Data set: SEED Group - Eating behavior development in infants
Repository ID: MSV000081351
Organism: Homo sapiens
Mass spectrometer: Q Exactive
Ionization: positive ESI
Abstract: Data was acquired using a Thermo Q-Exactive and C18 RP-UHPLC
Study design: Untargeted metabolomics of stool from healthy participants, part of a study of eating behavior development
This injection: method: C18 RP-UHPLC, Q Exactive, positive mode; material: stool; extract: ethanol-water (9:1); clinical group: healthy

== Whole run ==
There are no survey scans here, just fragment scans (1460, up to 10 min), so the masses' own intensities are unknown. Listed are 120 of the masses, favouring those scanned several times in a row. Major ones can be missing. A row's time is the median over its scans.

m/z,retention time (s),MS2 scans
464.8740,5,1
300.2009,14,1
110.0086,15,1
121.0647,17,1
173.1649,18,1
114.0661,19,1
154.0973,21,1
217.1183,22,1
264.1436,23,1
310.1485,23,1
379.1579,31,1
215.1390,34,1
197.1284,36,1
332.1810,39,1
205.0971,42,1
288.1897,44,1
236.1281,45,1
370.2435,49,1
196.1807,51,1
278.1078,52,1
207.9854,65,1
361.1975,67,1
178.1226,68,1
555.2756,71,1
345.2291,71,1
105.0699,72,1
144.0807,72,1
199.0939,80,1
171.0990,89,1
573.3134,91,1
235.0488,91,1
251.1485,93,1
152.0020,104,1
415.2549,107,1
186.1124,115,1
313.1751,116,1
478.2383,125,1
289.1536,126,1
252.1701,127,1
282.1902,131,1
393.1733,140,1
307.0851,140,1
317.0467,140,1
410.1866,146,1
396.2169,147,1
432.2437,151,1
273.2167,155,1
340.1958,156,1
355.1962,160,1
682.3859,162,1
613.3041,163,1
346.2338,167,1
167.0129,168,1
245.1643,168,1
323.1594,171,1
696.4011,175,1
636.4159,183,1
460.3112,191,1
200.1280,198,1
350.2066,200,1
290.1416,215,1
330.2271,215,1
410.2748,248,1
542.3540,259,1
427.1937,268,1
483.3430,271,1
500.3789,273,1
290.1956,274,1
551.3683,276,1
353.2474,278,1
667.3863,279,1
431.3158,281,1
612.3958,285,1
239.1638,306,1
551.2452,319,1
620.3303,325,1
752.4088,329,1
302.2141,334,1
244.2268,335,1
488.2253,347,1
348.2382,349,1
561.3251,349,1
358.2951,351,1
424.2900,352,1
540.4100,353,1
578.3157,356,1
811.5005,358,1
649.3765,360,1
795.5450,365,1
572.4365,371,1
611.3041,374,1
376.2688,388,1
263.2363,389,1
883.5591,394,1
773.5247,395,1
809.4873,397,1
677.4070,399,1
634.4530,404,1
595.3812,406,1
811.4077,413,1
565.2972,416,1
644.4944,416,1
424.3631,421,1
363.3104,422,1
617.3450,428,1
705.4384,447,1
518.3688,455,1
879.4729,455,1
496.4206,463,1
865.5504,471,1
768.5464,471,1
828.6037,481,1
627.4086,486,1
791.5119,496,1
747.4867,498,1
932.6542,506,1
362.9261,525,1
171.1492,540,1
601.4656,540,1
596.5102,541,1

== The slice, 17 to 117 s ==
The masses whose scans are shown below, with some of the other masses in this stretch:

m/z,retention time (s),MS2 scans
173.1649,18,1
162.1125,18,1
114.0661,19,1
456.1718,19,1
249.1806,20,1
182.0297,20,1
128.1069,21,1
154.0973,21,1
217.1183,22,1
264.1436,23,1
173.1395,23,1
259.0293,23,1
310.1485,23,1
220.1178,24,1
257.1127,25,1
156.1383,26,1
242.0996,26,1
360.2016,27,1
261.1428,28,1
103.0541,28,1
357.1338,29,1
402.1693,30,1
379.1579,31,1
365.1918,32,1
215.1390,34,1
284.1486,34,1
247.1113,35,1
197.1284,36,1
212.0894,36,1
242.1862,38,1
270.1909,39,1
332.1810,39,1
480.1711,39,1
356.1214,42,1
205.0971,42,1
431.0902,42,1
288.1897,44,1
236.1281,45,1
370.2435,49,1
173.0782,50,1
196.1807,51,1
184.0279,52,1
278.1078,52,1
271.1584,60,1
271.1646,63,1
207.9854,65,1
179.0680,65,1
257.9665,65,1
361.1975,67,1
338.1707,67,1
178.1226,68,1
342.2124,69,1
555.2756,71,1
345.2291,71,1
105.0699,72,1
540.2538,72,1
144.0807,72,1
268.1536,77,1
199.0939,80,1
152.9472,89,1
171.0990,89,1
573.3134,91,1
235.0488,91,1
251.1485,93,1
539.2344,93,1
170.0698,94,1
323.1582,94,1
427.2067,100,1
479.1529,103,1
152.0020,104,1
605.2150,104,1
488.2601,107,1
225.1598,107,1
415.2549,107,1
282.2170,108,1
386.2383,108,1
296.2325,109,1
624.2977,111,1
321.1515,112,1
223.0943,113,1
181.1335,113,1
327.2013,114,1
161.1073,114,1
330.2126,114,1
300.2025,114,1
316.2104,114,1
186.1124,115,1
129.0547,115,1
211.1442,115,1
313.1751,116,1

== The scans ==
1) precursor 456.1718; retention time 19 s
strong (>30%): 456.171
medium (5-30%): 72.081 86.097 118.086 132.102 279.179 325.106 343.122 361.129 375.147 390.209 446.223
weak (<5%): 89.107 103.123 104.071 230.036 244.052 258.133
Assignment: Tentative composition C17H30NO13+. A better scan would help confirm this.

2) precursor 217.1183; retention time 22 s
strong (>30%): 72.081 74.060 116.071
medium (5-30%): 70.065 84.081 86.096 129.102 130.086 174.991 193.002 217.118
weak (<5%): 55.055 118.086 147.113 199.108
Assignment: Likely formula C9H16N2O4 ([M+H]+, ion C9H17N2O4+). Class: Carboxylic acids and derivatives.
Peaks:
217.118 C9H17N2O4+ (precursor)
199.108 C9H15N2O3+
130.086 C6H12NO2+
129.102 C6H13N2O+
118.086 C5H12NO2+
116.071 C5H10NO2+
86.096 C5H12N+
84.081 C5H10N+
74.060 C3H8NO+
72.081 C4H10N+
70.065 C4H8N+
55.055 C4H7+

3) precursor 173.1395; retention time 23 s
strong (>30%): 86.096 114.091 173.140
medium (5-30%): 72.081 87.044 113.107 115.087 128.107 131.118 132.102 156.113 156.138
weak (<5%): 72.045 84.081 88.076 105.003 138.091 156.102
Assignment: Likely formula C7H16N4O ([M+H]+, ion C7H17N4O+). Class: Carboxylic acids and derivatives.
Structure candidates for C7H16N4O [M+H]+, most likely first:
0.26 Acetylagmatine, CC(=O)NCCCCNC(=N)N
0.74 something else
Peaks:
173.140 C7H17N4O+ (precursor)
156.113 C7H14N3O+
131.118 C6H15N2O+
115.087 C5H11N2O+
114.091 C6H12NO+
113.107 C6H13N2+
86.096 C5H12N+
84.081 C5H10N+
72.081 C4H10N+

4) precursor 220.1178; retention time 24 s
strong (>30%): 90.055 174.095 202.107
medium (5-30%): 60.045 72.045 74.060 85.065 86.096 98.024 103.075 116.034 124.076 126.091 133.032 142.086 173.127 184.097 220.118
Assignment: Likely pantothenic acid, CC(C)(CO)C(O)C(=O)NCCC(=O)O or a close isomer (C9H17NO5, [M+H]+).
Structure candidates for C9H17NO5 [M+H]+, most likely first:
0.46 pantothenic acid, CC(C)(CO)C(O)C(=O)NCCC(=O)O
0.54 something else
Peaks:
220.118 C9H18NO5+ (precursor)
202.107 C9H16NO4+
184.097 C9H14NO3+
142.086 C7H12NO2+
126.091 C7H12NO+
124.076 C7H10NO+
116.034 C4H6NO3+
103.075 C5H11O2+
98.024 C4H4NO2+
90.055 C3H8NO2+
86.096 C5H12N+
85.065 C5H9O+
74.060 C3H8NO+
72.045 C3H6NO+
60.045 C2H6NO+

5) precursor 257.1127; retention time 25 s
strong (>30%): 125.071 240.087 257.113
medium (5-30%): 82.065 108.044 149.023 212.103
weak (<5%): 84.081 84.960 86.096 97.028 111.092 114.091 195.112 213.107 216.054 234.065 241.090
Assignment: Composition C11H17N2O5+; not identified further.
Peaks:
257.113 C11H17N2O5+ (precursor)
240.087 C11H14NO5+
195.112 C10H15N2O2+
149.023 C8H5O3+
125.071 C6H9N2O+
114.091 C6H12NO+
111.092 C6H11N2+
108.044 C6H6NO+
97.028 C5H5O2+
86.096 C5H12N+
84.081 C5H10N+
82.065 C5H8N+

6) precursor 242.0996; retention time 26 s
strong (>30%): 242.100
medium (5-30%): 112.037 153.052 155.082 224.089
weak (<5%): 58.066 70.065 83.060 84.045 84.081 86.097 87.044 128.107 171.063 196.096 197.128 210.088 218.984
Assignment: Appears at about the same time as scan 4, and the two masses fit one molecule, C9H17NO5, as [M+H]+ there and [M+Na]+ here. Level 3: C9H17NO5 | [M+Na]+ | pantothenic acid or isomer | CC(C)(CO)C(O)C(=O)NCCC(=O)O. (Organic oxygen compounds > Organooxygen compounds).
Peaks:
242.100 C9H17NNaO5+ (precursor)
224.089 C9H15NNaO4+
171.063 C6H12NaO4+
153.052 C6H10NaO3+
112.037 C3H7NNaO2+

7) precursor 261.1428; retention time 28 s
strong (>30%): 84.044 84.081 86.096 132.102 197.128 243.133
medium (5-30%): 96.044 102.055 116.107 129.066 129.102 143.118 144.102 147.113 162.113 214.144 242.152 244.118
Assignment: Likely formula C11H20N2O5 ([M+H]+, ion C11H21N2O5+). Class: Carboxylic acids and derivatives.
Structure candidates for C11H20N2O5 [M+H]+, most likely first:
0.18 Glu-Leu, CC(C)CC(NC(=O)C(N)CCC(=O)O)C(=O)O
0.10 glutamylisoleucine, CCC(C)C(NC(=O)C(N)CCC(=O)O)C(=O)O
0.72 something else
Peaks:
244.118 C11H18NO5+
243.133 C11H19N2O4+
197.128 C10H17N2O2+
162.113 C7H16NO3+
147.113 C6H15N2O2+
144.102 C7H14NO2+
143.118 C7H15N2O+
132.102 C6H14NO2+
129.102 C6H13N2O+
129.066 C5H9N2O2+
116.107 C6H14NO+
102.055 C4H8NO2+
96.044 C5H6NO+
86.096 C5H12N+
84.081 C5H10N+
84.044 C4H6NO+

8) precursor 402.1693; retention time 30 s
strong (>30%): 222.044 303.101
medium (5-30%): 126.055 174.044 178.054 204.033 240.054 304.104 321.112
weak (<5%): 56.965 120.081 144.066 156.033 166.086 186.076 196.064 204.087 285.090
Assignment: Ranked ion formulas (unconfirmed): C17H28N3O6S+, score 0.29. Low-mass fragments fit 126.055 C6H8NO2+.

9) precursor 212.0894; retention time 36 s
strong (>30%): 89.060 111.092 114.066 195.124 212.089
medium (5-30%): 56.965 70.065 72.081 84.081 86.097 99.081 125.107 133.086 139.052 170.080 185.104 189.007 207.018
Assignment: Tentative composition C8H15NNaO4+. A better scan would help confirm this.

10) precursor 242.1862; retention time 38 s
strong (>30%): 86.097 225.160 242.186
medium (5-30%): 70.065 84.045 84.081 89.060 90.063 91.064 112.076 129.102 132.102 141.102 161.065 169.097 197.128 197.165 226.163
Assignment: Composition C12H24N3O2+; not identified further.
Peaks:
242.186 C12H24N3O2+ (precursor)
225.160 C12H21N2O2+
197.165 C11H21N2O+
197.128 C10H17N2O2+
169.097 C8H13N2O2+
141.102 C7H13N2O+
132.102 C6H14NO2+
129.102 C6H13N2O+
112.076 C6H10NO+
86.097 C5H12N+
84.081 C5H10N+
84.045 C4H6NO+
70.065 C4H8N+

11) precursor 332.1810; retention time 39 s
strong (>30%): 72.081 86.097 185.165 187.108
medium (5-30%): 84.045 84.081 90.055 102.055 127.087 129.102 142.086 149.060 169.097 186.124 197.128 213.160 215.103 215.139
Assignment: Likely formula C14H25N3O6 ([M+H]+, ion C14H26N3O6+).
Peaks:
215.139 C10H19N2O3+
215.103 C9H15N2O4+
213.160 C11H21N2O2+
197.128 C10H17N2O2+
187.108 C8H15N2O3+
186.124 C8H16N3O2+
185.165 C10H21N2O+
169.097 C8H13N2O2+
149.060 C9H9O2+
142.086 C7H12NO2+
129.102 C6H13N2O+
127.087 C6H11N2O+
102.055 C4H8NO2+
90.055 C3H8NO2+
86.097 C5H12N+
84.081 C5H10N+
84.045 C4H6NO+
72.081 C4H10N+

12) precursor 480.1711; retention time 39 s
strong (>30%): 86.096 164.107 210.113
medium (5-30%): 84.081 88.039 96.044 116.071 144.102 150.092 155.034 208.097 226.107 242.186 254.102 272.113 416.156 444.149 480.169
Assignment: Tentative composition C19H30NO13+.
Peaks:
480.169 C19H30NO13+ (precursor)
444.149 C19H26NO11+
416.156 C18H26NO10+
272.113 C12H18NO6+
254.102 C12H16NO5+
226.107 C11H16NO4+
210.113 C11H16NO3+
208.097 C11H14NO3+
164.107 C10H14NO+
155.034 C7H7O4+
150.092 C9H12NO+
144.102 C7H14NO2+
116.071 C5H10NO2+
96.044 C5H6NO+
88.039 C3H6NO2+
86.096 C5H12N+
84.081 C5H10N+

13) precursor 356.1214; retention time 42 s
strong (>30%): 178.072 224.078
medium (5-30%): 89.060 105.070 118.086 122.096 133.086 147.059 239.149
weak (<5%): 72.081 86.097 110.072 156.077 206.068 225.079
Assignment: Likely formula C13H17N5O7 ([M+H]+, ion C13H18N5O7+).
Structure candidates for C13H17N5O7 [M+H]+, most likely first:
0.29 CC(Nc1nc(O)c2ncn(C3OC(CO)C(O)C3O)c2n1)C(=O)O
0.71 something else
Peaks:
224.078 C8H10N5O3+
178.072 C7H8N5O+
122.096 C8H12N+
118.086 C5H12NO2+
110.072 C5H8N3+
105.070 C8H9+
89.060 C4H9O2+
86.097 C5H12N+

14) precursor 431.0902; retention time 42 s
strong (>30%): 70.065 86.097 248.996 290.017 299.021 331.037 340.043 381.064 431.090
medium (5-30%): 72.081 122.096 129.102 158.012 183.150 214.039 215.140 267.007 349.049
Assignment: Low-mass fragments fit 122.096 C8H12N+, 86.097 C5H12N+, 72.081 C4H10N+, 70.065 C4H8N+. Often a marker: 86.097 (leucine or isoleucine immonium), 70.065 (proline immonium); isomers are possible.

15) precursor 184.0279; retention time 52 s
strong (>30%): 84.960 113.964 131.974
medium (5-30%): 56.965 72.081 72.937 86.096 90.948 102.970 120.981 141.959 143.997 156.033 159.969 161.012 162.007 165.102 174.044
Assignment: Likely inorganic or metal-containing ion.

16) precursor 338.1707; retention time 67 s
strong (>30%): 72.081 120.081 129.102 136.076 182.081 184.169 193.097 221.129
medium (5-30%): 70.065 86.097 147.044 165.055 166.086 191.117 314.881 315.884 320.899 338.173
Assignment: Likely formula C16H23N3O5 ([M+H]+, ion C16H24N3O5+).
Structure candidates for C16H23N3O5 [M+H]+, most likely first:
0.19 Gly-Val-Tyr, CC(C)C(NC(=O)CN)C(=O)NC(Cc1ccc(O)cc1)C(=O)O
0.04 Val-Gly-Tyr, CC(C)C(N)C(=O)NCC(=O)NC(Cc1ccc(O)cc1)C(=O)O
0.77 something else
Peaks:
338.173 C16H24N3O5+ (precursor)
221.129 C12H17N2O2+
193.097 C10H13N2O2+
191.117 C11H15N2O+
182.081 C9H12NO3+
166.086 C9H12NO2+
165.055 C9H9O3+
147.044 C9H7O2+
136.076 C8H10NO+
129.102 C6H13N2O+
120.081 C8H10N+
86.097 C5H12N+
72.081 C4H10N+
70.065 C4H8N+

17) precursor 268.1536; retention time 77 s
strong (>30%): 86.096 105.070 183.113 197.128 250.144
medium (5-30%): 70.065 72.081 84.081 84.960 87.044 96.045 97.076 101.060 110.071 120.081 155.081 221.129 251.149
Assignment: Tentative composition C14H22NO4+.
Peaks:
250.144 C14H20NO3+
120.081 C8H10N+
105.070 C8H9+
101.060 C5H9O2+
96.045 C5H6NO+
87.044 C4H7O2+
86.096 C5H12N+
84.081 C5H10N+
72.081 C4H10N+
70.065 C4H8N+

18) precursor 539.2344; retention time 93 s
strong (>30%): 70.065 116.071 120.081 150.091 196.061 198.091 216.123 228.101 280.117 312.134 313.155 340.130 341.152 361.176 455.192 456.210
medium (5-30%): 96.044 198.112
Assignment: Low-mass fragments fit 120.081 C8H10N+, 116.071 C5H10NO2+, 70.065 C4H8N+. Often a marker: 120.081 (phenylalanine immonium), 70.065 (proline immonium); isomers are possible.

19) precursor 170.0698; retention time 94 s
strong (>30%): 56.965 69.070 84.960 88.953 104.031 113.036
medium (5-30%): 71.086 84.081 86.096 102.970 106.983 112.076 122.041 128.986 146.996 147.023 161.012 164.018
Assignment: Low-mass fragments fit 112.076 C6H10NO+.

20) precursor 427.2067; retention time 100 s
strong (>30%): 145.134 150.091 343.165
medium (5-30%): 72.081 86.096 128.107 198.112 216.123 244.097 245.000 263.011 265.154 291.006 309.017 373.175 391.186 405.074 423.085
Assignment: Likely formula C20H30N2O8 ([M+H]+, ion C20H31N2O8+). Class: Carboxylic acids and derivatives. A better scan would help confirm this.
Structure candidates for C20H30N2O8 [M+H]+, most likely first:
0.11 CC(C)C(NC(=O)C(Cc1ccccc1)NCC(=O)C(O)C(O)C(O)CO)C(=O)O (in silico)
0.89 something else
Peaks:
391.186 C20H27N2O6+
373.175 C20H25N2O5+
343.165 C19H23N2O4+
265.154 C14H21N2O3+
216.123 C10H18NO4+
198.112 C10H16NO3+
150.091 C9H12NO+
145.134 C7H17N2O+
128.107 C7H14NO+
86.096 C5H12N+
72.081 C4H10N+

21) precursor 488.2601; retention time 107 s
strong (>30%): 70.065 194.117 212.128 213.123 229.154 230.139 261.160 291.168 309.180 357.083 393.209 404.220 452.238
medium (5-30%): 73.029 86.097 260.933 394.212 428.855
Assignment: Likely formula C22H37N3O9 ([M+H]+, ion C22H38N3O9+).
Structure candidates for C22H37N3O9 [M+H]+, most likely first:
0.12 CC(C)CC(NCC(=O)C(O)C(O)C(O)CO)C(=O)N1CCCC1C(=O)N1CCCC1C(=O)O (in silico)
0.04 CCC(C)C(NCC(=O)C(O)C(O)C(O)CO)C(=O)N1CCCC1C(=O)N1CCCC1C(=O)O (in silico)
0.84 something else
Peaks:
452.238 C22H34N3O7+
404.220 C21H30N3O5+
309.180 C16H25N2O4+
261.160 C15H21N2O2+
230.139 C11H20NO4+
229.154 C11H21N2O3+
213.123 C10H17N2O3+
212.128 C11H18NO3+
194.117 C11H16NO2+
86.097 C5H12N+
73.029 C3H5O2+
70.065 C4H8N+

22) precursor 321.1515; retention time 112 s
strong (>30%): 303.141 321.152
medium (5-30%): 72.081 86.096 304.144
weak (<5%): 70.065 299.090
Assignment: Tentative composition C12H26NaO8+. Another ion of the same compound would help confirm this.
Peaks:
321.152 C12H26NaO8+ (precursor)
303.141 C12H24NaO7+

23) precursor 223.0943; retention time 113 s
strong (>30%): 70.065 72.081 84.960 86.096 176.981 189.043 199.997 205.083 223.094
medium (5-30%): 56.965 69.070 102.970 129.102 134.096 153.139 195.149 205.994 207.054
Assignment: Neutral losses: H2O to 205.083. Low-mass fragments fit 129.102 C6H13N2O+, 86.096 C5H12N+, 72.081 C4H10N+, 70.065 C4H8N+, 69.070 C5H9+. Often a marker: 86.096 (leucine or isoleucine immonium), 70.065 (proline immonium); isomers are possible.

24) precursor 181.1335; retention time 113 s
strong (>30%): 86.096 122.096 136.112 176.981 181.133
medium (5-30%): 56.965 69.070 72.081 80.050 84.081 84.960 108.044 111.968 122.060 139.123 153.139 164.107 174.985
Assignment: Composition C10H17N2O+; not identified further.
Peaks:
181.133 C10H17N2O+ (precursor)
164.107 C10H14NO+
153.139 C9H17N2+
139.123 C8H15N2+
136.112 C9H14N+
122.096 C8H12N+
122.060 C7H8NO+
108.044 C6H6NO+
86.096 C5H12N+
84.081 C5H10N+
80.050 C5H6N+
72.081 C4H10N+
69.070 C5H9+

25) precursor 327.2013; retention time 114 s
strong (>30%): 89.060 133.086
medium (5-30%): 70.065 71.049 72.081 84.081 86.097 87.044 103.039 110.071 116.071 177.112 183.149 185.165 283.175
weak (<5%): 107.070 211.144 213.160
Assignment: Low-mass fragments fit 116.071 C5H10NO2+, 110.071 C5H8N3+, 103.039 C4H7O3+, 89.060 C4H9O2+, 87.044 C4H7O2+, 86.097 C5H12N+, 84.081 C5H10N+, 72.081 C4H10N+, 71.049 C4H7O+, 70.065 C4H8N+. Often a marker: 89.060 (polyethylene glycol unit), 86.097 (leucine or isoleucine immonium), 70.065 (proline immonium); isomers are possible.

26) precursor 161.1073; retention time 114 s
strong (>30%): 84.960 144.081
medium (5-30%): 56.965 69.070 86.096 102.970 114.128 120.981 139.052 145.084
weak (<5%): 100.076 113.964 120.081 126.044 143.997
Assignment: Likely formula C10H12N2 ([M+H]+, ion C10H13N2+).
Structure candidates for C10H12N2 [M+H]+, most likely first:
0.18 Tryptamine, NCCc1c[nH]c2ccccc12
0.82 something else
Peaks:
144.081 C10H10N+
120.081 C8H10N+
69.070 C5H9+

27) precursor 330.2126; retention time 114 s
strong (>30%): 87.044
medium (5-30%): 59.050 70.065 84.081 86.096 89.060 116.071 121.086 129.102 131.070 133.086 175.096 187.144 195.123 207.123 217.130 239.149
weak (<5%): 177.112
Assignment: Composition C13H32NO8+; not identified further. Another ion of the same compound would help confirm this.
Peaks:
239.149 C10H23O6+
195.123 C8H19O5+
177.112 C8H17O4+
175.096 C8H15O4+
131.070 C6H11O3+
121.086 C5H13O3+
116.071 C5H10NO2+
89.060 C4H9O2+
87.044 C4H7O2+
86.096 C5H12N+
84.081 C5H10N+
70.065 C4H8N+
59.050 C3H7O+

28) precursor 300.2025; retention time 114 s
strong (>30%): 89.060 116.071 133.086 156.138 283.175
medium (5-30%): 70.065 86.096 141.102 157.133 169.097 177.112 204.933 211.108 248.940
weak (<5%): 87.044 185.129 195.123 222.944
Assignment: Composition C12H30NO7+; not identified further. Class: Organooxygen compounds.
Peaks:
283.175 C12H27O7+
156.138 C9H18NO+
89.060 C4H9O2+

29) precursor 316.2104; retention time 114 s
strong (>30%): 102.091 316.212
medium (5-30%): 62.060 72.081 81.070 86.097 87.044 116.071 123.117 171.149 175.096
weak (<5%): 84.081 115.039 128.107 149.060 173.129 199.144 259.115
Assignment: Likely formula C16H29NO5 ([M+H]+, ion C16H30NO5+).
Structure candidates for C16H29NO5 [M+H]+, most likely first:
0.22 COC(=O)CCC(=O)OCCN1C(C)(C)CC(O)CC1(C)C
0.09 CC1(C)CC(OC(=O)CCCC(=O)O)CC(C)(C)N1CCO (in silico)
0.06 C=C(CC(=O)OC)OOCCN1C(C)(C)CC(O)CC1(C)C
0.63 something else
Peaks:
316.212 C16H30NO5+ (precursor)
175.096 C8H15O4+
128.107 C7H14NO+
123.117 C9H15+
116.071 C5H10NO2+
115.039 C5H7O3+
102.091 C5H12NO+
87.044 C4H7O2+
86.097 C5H12N+
84.081 C5H10N+
81.070 C6H9+
72.081 C4H10N+
62.060 C2H8NO+

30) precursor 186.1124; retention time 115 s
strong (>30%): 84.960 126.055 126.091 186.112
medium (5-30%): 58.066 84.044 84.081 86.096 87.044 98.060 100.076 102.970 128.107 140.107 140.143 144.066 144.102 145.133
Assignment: Composition C9H16NO3+; not identified further.
Peaks:
186.112 C9H16NO3+ (precursor)
144.102 C7H14NO2+
144.066 C6H10NO3+
140.107 C8H14NO+
128.107 C7H14NO+
126.091 C7H12NO+
126.055 C6H8NO2+
100.076 C5H10NO+
98.060 C5H8NO+
87.044 C4H7O2+
86.096 C5H12N+
84.081 C5H10N+
84.044 C4H6NO+
58.066 C3H8N+

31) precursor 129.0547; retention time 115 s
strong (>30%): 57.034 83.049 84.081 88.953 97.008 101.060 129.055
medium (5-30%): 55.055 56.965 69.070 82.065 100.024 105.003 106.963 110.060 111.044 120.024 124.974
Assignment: Neutral losses: H2O to 111.044, CO to 101.060, CH2O2 to 83.049, C2H2O3 to 55.055. Low-mass fragments fit 111.044 C6H7O2+, 101.060 C5H9O2+, 83.049 C5H7O+, 69.070 C5H9+, 57.034 C3H5O+, 55.055 C4H7+.

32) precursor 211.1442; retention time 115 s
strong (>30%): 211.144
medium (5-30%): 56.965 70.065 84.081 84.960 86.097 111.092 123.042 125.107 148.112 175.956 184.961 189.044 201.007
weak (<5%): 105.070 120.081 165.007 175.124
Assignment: Likely formula C11H15NO2 ([M+NH4]+, ion C11H19N2O2+).
Peaks:
211.144 C11H19N2O2+ (precursor)
175.124 C11H15N2+
148.112 C10H14N+
125.107 C7H13N2+
120.081 C8H10N+
111.092 C6H11N2+
105.070 C8H9+
86.097 C5H12N+
84.081 C5H10N+
70.065 C4H8N+

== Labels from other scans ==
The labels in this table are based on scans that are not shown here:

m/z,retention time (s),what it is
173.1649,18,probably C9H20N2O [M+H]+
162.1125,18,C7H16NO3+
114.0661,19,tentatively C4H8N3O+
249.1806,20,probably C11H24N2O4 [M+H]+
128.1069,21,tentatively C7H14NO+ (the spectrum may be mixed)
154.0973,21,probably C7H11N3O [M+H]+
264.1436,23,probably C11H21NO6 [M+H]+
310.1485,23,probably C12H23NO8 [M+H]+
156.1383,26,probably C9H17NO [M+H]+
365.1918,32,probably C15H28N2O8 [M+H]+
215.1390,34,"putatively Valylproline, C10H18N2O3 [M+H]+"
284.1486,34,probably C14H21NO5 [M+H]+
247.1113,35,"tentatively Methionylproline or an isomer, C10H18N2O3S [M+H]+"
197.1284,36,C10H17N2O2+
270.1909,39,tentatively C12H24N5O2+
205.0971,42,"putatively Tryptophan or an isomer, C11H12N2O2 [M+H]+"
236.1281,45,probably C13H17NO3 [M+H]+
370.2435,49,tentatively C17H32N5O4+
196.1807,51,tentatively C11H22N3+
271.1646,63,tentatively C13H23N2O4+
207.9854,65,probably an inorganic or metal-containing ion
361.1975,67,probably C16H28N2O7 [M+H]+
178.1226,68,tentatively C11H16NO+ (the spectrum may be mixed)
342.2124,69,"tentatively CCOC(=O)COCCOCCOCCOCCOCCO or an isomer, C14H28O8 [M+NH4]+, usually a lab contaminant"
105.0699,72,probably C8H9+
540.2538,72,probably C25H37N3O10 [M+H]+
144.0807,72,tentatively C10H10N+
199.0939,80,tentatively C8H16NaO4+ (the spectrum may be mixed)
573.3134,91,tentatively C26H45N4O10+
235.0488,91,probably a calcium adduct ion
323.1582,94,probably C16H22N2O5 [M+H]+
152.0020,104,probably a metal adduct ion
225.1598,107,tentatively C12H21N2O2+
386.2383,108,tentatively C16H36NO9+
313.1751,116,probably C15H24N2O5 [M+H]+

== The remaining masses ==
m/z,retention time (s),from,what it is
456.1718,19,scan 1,tentatively C17H30NO13+
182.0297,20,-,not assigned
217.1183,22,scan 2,probably C9H16N2O4 [M+H]+
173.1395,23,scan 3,probably C7H16N4O [M+H]+
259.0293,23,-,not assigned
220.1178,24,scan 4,"likely pantothenic acid or an isomer, C9H17NO5 [M+H]+"
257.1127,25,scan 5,C11H17N2O5+
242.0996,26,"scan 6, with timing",probably [M+Na]+ of the molecule that gives 220.1178 (likely pantothenic acid or an isomer)
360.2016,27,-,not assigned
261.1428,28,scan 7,probably C11H20N2O5 [M+H]+
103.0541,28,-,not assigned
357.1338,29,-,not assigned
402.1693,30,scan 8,not assigned
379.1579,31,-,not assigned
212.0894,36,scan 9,tentatively C8H15NNaO4+
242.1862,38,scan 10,C12H24N3O2+
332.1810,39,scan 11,probably C14H25N3O6 [M+H]+
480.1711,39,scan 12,tentatively C19H30NO13+
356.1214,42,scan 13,probably C13H17N5O7 [M+H]+
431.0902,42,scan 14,not assigned
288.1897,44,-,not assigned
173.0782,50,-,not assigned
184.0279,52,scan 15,probably an inorganic or metal-containing ion
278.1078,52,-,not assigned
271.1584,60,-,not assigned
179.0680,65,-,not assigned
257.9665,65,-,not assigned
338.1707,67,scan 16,probably C16H23N3O5 [M+H]+
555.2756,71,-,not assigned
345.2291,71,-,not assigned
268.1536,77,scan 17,tentatively C14H22NO4+
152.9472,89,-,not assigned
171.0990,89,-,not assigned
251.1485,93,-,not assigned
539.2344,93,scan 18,not assigned
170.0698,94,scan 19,not assigned
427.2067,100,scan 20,probably C20H30N2O8 [M+H]+
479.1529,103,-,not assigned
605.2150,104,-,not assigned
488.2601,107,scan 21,probably C22H37N3O9 [M+H]+
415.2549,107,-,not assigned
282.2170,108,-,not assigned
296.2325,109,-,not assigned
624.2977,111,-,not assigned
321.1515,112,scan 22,tentatively C12H26NaO8+
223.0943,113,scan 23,not assigned
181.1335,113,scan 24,C10H17N2O+
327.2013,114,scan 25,not assigned
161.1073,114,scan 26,probably C10H12N2 [M+H]+
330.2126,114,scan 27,probably C13H32NO8+
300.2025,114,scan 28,C12H30NO7+
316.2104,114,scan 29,probably C16H29NO5 [M+H]+
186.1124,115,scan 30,C9H16NO3+
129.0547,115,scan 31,not assigned
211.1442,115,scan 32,probably C11H15NO2 [M+NH4]+

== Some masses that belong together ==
- At 24 s, 2 masses probably come from one molecule, likely pantothenic acid or an isomer (C9H17NO5): 220.1178 [M+H]+ and 242.0996 [M+Na]+.